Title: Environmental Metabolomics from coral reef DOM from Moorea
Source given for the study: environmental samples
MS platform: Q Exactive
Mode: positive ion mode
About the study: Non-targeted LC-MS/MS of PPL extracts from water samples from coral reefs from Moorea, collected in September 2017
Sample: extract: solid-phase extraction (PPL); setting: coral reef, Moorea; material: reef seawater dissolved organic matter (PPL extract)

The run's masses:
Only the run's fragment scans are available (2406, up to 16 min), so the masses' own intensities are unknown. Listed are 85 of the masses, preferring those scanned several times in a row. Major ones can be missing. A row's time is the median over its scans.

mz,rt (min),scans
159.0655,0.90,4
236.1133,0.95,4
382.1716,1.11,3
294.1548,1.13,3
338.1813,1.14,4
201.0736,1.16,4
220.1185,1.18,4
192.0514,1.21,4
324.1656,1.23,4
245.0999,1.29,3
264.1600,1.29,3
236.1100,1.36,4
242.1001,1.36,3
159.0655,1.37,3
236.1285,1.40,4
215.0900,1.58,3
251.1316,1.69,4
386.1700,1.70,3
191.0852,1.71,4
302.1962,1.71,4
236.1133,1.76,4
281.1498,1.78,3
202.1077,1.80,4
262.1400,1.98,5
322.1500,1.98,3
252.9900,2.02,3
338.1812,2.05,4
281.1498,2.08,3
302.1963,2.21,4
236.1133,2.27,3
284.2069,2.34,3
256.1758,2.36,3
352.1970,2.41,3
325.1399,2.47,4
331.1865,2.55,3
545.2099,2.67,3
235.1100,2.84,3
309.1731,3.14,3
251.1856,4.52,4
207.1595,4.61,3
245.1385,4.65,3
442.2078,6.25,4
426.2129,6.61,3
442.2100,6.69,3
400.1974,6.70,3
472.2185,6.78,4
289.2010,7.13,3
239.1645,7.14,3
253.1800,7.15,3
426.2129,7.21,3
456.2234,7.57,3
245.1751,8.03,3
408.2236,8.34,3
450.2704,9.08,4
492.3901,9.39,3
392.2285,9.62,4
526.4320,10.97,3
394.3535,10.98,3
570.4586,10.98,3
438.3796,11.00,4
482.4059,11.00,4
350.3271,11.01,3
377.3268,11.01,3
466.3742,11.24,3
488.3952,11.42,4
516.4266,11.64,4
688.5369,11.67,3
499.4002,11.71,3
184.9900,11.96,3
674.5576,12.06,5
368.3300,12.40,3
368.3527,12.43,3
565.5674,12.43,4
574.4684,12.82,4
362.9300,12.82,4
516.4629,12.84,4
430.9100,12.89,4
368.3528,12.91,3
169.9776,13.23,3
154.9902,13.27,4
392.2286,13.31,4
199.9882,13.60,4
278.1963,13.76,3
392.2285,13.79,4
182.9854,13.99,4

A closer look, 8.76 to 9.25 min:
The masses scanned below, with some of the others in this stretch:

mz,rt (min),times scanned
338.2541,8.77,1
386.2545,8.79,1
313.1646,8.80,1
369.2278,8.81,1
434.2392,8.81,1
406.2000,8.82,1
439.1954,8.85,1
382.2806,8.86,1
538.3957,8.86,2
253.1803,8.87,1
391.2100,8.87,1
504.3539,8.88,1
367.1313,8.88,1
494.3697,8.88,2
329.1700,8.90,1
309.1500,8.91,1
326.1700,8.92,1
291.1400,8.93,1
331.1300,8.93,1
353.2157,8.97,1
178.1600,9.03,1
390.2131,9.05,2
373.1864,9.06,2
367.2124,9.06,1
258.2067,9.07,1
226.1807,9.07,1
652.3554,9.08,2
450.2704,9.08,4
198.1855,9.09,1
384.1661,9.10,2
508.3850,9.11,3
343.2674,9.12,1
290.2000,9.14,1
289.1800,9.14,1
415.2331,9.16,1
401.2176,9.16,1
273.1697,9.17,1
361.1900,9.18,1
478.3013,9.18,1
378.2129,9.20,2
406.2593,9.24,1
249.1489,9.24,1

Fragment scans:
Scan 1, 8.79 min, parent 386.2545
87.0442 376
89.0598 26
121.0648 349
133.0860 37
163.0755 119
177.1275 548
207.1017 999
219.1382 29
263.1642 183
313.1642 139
Likely Cc1cc(CCC(=O)OCCOCCOCCO)cc(C(C)(C)C)c1O (C20H32O6, [M+NH4]+). Confidence 0.80.
Possible structures for C20H32O6 [M+NH4]+ (probability): 80% Cc1cc(CCC(=O)OCCOCCOCCO)cc(C(C)(C)C)c1O; 20% other
Peak formulas, by exact mass: 313.1642 C16H25O6+ (*c1cc(CCC(=O)OCCOCCOCCO)cc(C)c1O); 207.1017 C12H15O3+; 177.1275 C12H17O+ (*Cc1cc(C)c(O)c(C(C)(C)C)c1); 163.0755 C10H11O2+; 121.0648 C8H9O+; 87.0442 C4H7O2+

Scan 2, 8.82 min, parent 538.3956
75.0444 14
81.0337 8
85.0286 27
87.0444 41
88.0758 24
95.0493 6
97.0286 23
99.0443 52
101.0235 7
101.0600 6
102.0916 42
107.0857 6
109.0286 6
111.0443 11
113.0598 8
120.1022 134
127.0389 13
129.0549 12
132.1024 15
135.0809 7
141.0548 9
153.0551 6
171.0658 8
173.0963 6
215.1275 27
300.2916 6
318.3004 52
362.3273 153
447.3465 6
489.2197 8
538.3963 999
Candidate ion formulas, none certain: C27H56NO9+, score 0.75. If C27H56NO9+: assigned product ions: 362.3273 C20H44NO4+, 318.3004 C18H40NO3+, 215.1275 C11H19O4+, 171.0658 C8H11O4+, 141.0548 C7H9O3+, 135.0809 C9H11O+, 129.0549 C6H9O3+, 127.0389 C6H7O3+, 113.0598 C6H9O2+, 111.0443 C6H7O2+, 107.0857 C8H11+, 101.0235 C4H5O3+, 99.0443 C5H7O2+, 97.0286 C5H5O2+, 87.0444 C4H7O2+, 85.0286 C4H5O2+, 81.0337 C5H5O+, 75.0444 C3H7O2+. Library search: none.

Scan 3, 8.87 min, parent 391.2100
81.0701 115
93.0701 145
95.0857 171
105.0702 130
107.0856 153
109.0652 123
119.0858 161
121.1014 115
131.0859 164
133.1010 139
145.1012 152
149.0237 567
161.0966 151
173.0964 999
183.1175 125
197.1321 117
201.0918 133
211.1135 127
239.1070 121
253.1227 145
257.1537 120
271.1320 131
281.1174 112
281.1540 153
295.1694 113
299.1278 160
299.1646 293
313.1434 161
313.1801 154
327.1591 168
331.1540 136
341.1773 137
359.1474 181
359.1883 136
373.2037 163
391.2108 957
Elutes with scan 1, and together they fit one molecule, C20H32O6, as [M+NH4]+ there and [M+Na]+ here. From this scan alone: Likely formula C22H30O6 ([M+H]+, ion C22H31O6+). Confidence 0.75.
Peak formulas, by exact mass: 391.2108 C22H31O6+ (precursor); 331.1540 C19H23O5+ loss of C3H8O; 327.1591 C20H23O4+; 313.1801 C20H25O3+ loss of C2H6O3; 313.1434 C19H21O4+; 299.1646 C19H23O3+ loss of C3H8O3; 295.1694 C20H23O2+; 281.1540 C19H21O2+; 257.1537 C17H21O2+; 201.0918 C13H13O2+; 197.1321 C15H17+; 183.1175 C14H15+; 173.0964 C12H13O+; 161.0966 C11H13O+; 149.0237 C8H5O3+; 145.1012 C11H13+; 133.1010 C10H13+; 131.0859 C10H11+; 121.1014 C9H13+; 119.0858 C9H11+; 109.0652 C7H9O+; 107.0856 C8H11+; 105.0702 C8H9+; 95.0857 C7H11+; 93.0701 C7H9+; 81.0701 C6H9+

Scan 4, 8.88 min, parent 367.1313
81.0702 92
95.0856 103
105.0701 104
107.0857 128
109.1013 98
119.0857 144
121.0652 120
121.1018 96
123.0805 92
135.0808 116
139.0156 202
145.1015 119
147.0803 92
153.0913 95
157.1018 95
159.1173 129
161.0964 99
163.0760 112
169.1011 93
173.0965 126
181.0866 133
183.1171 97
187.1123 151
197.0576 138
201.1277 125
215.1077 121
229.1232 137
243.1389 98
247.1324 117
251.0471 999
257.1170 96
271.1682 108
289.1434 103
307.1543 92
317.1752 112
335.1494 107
Likely formula C20H24O4 ([M+K]+, ion C20H24KO4+). This scan alone may not settle the call. Confidence 0.73.
Peak formulas, by exact mass: 289.1434 C17H21O4+ loss of C3H3K; 257.1170 C16H17O3+; 251.0471 C14H12KO2+; 247.1324 C15H19O3+; 243.1389 C16H19O2+; 229.1232 C15H17O2+; 215.1077 C14H15O2+; 201.1277 C14H17O+; 197.0576 C8H14KO3+; 187.1123 C13H15O+; 183.1171 C14H15+; 181.0866 C10H13O3+; 173.0965 C12H13O+; 169.1011 C13H13+; 163.0760 C10H11O2+; 161.0964 C11H13O+; 159.1173 C12H15+; 157.1018 C12H13+; 153.0913 C9H13O2+; 147.0803 C10H11O+; 145.1015 C11H13+; 139.0156 C5H8KO2+; 135.0808 C9H11O+; 123.0805 C8H11O+; 121.1018 C9H13+; 121.0652 C8H9O+; 119.0857 C9H11+; 109.1013 C8H13+; 107.0857 C8H11+; 105.0701 C8H9+; 95.0856 C7H11+; 81.0702 C6H9+

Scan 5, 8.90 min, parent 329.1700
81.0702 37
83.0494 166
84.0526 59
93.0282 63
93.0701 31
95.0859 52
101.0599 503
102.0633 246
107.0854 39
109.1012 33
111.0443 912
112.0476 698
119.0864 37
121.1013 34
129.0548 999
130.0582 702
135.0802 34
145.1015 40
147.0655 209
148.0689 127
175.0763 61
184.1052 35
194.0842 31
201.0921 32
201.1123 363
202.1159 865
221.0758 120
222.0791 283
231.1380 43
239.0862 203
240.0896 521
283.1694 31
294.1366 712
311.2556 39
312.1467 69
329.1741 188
Small ions: 147.0655 C6H11O4+, 129.0548 C6H9O3+, 111.0443 C6H7O2+, 101.0599 C5H9O2+, 95.0859 C7H11+, 83.0494 C5H7O+. No confident formula. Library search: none.

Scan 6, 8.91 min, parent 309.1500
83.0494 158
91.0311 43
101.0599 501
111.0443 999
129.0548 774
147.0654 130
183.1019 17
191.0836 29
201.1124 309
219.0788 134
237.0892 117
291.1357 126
Best ion formula, uncertain: C20H21O3+. May be an in-source fragment. Confidence 0.53.
Peak formulas, by exact mass: 129.0548 C6H9O3+; 111.0443 C6H7O2+; 101.0599 C5H9O2+; 83.0494 C5H7O+

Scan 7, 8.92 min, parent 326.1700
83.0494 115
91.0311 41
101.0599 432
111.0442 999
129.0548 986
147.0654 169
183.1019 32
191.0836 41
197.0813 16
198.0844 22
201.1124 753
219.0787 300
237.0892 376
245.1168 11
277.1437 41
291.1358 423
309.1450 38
Small ions: 147.0654 C6H11O4+, 129.0548 C6H9O3+, 111.0442 C6H7O2+, 101.0599 C5H9O2+, 83.0494 C5H7O+. No confident formula. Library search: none.

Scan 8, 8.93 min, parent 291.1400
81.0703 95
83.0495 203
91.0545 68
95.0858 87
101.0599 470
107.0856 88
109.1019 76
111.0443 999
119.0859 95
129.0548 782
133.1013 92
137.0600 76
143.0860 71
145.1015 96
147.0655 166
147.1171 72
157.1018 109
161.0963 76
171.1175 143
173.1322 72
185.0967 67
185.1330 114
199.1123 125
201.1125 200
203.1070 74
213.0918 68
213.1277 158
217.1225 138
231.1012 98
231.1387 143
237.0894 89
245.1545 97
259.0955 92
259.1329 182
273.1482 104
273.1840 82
Small ions: 173.1322 C13H17+, 171.1175 C13H15+, 157.1018 C12H13+, 147.1171 C11H15+, 145.1015 C11H13+, 143.0860 C11H11+, 137.0600 C8H9O2+, 133.1013 C10H13+, 119.0859 C9H11+, 111.0443 C6H7O2+, 109.1019 C8H13+, 107.0856 C8H11+, 101.0599 C5H9O2+, 95.0858 C7H11+, 91.0545 C7H7+, 83.0495 C5H7O+, 81.0703 C6H9+. No confident formula. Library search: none.

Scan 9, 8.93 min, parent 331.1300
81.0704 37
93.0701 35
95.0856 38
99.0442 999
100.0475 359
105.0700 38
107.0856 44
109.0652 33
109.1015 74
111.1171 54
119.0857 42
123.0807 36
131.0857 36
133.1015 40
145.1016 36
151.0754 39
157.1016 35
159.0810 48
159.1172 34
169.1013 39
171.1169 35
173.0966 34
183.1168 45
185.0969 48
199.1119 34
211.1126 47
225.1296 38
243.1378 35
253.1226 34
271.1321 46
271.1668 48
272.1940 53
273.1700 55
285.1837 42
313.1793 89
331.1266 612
Small ions: 111.1171 C8H15+, 109.1015 C8H13+, 99.0442 C5H7O2+. No confident formula. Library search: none.

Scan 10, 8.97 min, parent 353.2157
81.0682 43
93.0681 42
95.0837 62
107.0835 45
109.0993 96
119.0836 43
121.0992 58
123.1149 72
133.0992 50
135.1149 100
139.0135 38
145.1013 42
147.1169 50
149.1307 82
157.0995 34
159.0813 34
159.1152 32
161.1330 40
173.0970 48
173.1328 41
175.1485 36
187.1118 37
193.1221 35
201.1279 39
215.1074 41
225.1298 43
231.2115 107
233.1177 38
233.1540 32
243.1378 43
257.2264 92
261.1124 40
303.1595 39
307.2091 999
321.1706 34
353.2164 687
Losses from the precursor: CH2O2 to 307.2091. Small ions: 147.1169 C11H15+. Candidate ion formulas, none certain: C20H33O3S+, score 0.28. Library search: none.

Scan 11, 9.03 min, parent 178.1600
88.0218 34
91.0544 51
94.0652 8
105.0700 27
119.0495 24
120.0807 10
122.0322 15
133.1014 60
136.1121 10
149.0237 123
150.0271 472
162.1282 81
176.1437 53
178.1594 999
Ion formula C12H20N+; adduct and structure open.

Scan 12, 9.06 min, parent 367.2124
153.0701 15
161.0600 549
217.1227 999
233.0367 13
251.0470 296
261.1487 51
Likely formula C20H30O6 ([M+H]+, ion C20H31O6+). Confidence 0.75.
Peak formulas, by exact mass: 261.1487 C16H21O3+; 217.1227 C14H17O2+; 161.0600 C10H9O2+

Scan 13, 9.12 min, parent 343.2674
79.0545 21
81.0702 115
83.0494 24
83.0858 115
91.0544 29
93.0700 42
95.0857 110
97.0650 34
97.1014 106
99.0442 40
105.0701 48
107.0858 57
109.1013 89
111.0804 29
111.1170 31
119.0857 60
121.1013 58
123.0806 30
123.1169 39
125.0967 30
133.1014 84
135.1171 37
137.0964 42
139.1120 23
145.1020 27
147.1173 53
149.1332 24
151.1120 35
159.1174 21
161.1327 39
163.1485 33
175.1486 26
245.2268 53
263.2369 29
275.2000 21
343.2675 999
Best ion formula, uncertain: C20H39O2S+. Confidence 0.56.
Peak formulas, by exact mass: 343.2675 C20H39O2S+ (precursor); 263.2369 C18H31O+; 245.2268 C18H29+; 175.1486 C13H19+; 163.1485 C12H19+; 161.1327 C12H17+; 159.1174 C12H15+; 151.1120 C10H15O+; 149.1332 C11H17+; 147.1173 C11H15+; 145.1020 C11H13+; 139.1120 C9H15O+; 137.0964 C9H13O+; 135.1171 C10H15+; 133.1014 C10H13+; 125.0967 C8H13O+; 123.1169 C9H15+; 123.0806 C8H11O+; 121.1013 C9H13+; 119.0857 C9H11+; 111.1170 C8H15+; 111.0804 C7H11O+; 109.1013 C8H13+; 107.0858 C8H11+; 105.0701 C8H9+; 99.0442 C5H7O2+; 97.1014 C7H13+; 97.0650 C6H9O+; 95.0857 C7H11+; 93.0700 C7H9+; 91.0544 C7H7+; 83.0858 C6H11+; 83.0494 C5H7O+; 81.0702 C6H9+; 79.0545 C6H7+

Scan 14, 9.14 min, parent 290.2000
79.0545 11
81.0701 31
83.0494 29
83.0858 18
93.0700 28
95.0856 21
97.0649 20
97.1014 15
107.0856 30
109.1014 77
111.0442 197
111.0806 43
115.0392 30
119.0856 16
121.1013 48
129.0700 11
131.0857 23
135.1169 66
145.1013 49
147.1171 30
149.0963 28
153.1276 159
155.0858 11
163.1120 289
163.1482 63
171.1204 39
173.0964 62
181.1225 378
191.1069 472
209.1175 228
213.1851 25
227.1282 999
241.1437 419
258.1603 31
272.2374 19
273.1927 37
Small ions: 153.1276 C10H17O+, 109.1014 C8H13+. No confident formula. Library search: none.

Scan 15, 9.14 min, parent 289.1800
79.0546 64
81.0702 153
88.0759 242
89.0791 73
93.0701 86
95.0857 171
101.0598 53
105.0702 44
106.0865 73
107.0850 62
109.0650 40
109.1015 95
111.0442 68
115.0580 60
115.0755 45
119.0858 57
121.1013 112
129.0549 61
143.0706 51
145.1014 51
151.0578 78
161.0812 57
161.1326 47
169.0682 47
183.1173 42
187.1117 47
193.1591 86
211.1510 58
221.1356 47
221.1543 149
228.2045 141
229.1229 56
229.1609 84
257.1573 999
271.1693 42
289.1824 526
Small ions: 145.1014 C11H13+, 143.0706 C7H11O3+, 129.0549 C6H9O3+, 121.1013 C9H13+, 119.0858 C9H11+, 111.0442 C6H7O2+, 109.1015 C8H13+, 101.0598 C5H9O2+, 95.0857 C7H11+, 93.0701 C7H9+, 88.0759 C4H10NO+, 81.0702 C6H9+, 79.0546 C6H7+. No confident formula. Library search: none.

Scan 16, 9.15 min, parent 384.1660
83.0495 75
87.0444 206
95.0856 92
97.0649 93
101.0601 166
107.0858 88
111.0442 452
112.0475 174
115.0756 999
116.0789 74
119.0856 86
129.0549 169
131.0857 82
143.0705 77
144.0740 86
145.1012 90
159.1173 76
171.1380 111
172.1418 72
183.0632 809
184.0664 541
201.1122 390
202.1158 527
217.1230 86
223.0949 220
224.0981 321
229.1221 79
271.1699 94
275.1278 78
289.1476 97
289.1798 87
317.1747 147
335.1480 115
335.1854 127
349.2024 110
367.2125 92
Small ions: 171.1380 C10H19O2+, 159.1173 C12H15+, 145.1012 C11H13+, 143.0705 C7H11O3+, 131.0857 C10H11+, 129.0549 C6H9O3+, 119.0856 C9H11+, 115.0756 C6H11O2+, 111.0442 C6H7O2+, 107.0858 C8H11+, 101.0601 C5H9O2+, 97.0649 C6H9O+, 95.0856 C7H11+, 87.0444 C4H7O2+, 83.0495 C5H7O+. No confident formula. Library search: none.

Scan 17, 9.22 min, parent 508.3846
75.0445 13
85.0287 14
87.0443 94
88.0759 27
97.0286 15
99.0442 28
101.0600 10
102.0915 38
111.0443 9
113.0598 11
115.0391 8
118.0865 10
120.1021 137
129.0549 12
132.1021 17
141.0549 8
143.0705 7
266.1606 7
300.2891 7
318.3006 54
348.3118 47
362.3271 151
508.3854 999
Losses from the precursor: C6H10O4 to 362.3271. Candidate ion formulas, none certain: C26H54NO8+, score 0.80. If C26H54NO8+: fragments: 362.3271 C20H44NO4+, 348.3118 C19H42NO4+, 318.3006 C18H40NO3+, 300.2891 C18H38NO2+, 266.1606 C11H24NO6+, 143.0705 C7H11O3+, 141.0549 C7H9O3+, 129.0549 C6H9O3+, 115.0391 C5H7O3+, 113.0598 C6H9O2+, 111.0443 C6H7O2+, 101.0600 C5H9O2+, 99.0442 C5H7O2+, 97.0286 C5H5O2+, 87.0443 C4H7O2+, 85.0287 C4H5O2+, 75.0445 C3H7O2+. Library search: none.

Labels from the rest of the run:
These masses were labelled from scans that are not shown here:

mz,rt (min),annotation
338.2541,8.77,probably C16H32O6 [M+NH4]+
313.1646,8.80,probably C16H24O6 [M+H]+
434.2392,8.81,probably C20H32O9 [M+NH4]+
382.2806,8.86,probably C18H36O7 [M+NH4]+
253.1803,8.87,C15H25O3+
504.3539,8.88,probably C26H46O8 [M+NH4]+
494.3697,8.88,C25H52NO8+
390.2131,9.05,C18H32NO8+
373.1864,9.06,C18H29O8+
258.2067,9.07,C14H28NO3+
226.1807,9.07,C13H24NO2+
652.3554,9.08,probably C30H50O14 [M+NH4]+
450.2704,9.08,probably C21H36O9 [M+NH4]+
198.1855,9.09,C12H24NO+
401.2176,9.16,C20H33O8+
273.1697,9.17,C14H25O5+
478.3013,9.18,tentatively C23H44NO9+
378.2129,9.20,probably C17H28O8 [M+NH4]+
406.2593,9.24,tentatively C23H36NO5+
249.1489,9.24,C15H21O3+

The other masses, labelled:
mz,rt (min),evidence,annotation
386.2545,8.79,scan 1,"likely Cc1cc(CCC(=O)OCCOCCOCCO)cc(C(C)(C)C)c1O, C20H32O6 [M+NH4]+, usually a lab contaminant"
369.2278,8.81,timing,"probably [M+H]+ of the molecule that gives 386.2545 (likely Cc1cc(CCC(=O)OCCOCCOCCO)cc(C(C)(C)C)c1O), usually a lab contaminant"
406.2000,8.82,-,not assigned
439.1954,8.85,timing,probably [M+Na]+ of the molecule that gives 434.2392 (C20H32O9)
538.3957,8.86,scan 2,not assigned
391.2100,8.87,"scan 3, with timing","probably C22H30O6 [M+H]+, though it may just be [M+Na]+ of the molecule that gives 386.2545 (likely Cc1cc(CCC(=O)OCCOCCOCCO)cc(C(C)(C)C)c1O), usually a lab contaminant"
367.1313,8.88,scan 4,probably C20H24O4 [M+K]+
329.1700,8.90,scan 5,not assigned
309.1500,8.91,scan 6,tentatively C20H21O3+
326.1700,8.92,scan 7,not assigned
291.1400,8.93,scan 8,not assigned
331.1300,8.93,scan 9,not assigned
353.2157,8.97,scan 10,not assigned
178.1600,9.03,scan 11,probably C12H20N+
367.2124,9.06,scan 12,probably C20H30O6 [M+H]+
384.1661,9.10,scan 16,not assigned
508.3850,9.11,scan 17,not assigned
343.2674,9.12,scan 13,tentatively C20H39O2S+
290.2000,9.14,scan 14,not assigned
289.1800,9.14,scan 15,not assigned
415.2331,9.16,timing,probably [M+H-H2O]+ of the molecule that gives 450.2704 (C21H36O9)
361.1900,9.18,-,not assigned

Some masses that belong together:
- At 8.79 min, 2 masses probably come from one molecule, likely Cc1cc(CCC(=O)OCCOCCOCCO)cc(C(C)(C)C)c1O (C20H32O6), usually a lab contaminant: 386.2545 [M+NH4]+ and 369.2278 [M+H]+.
- At 8.81 min, 2 masses probably come from one molecule, C20H32O9: 434.2392 [M+NH4]+ and 439.1954 [M+Na]+.
- At 9.08 min, 2 masses probably come from one molecule, C21H36O9: 450.2704 [M+NH4]+ and 415.2331 [M+H-H2O]+.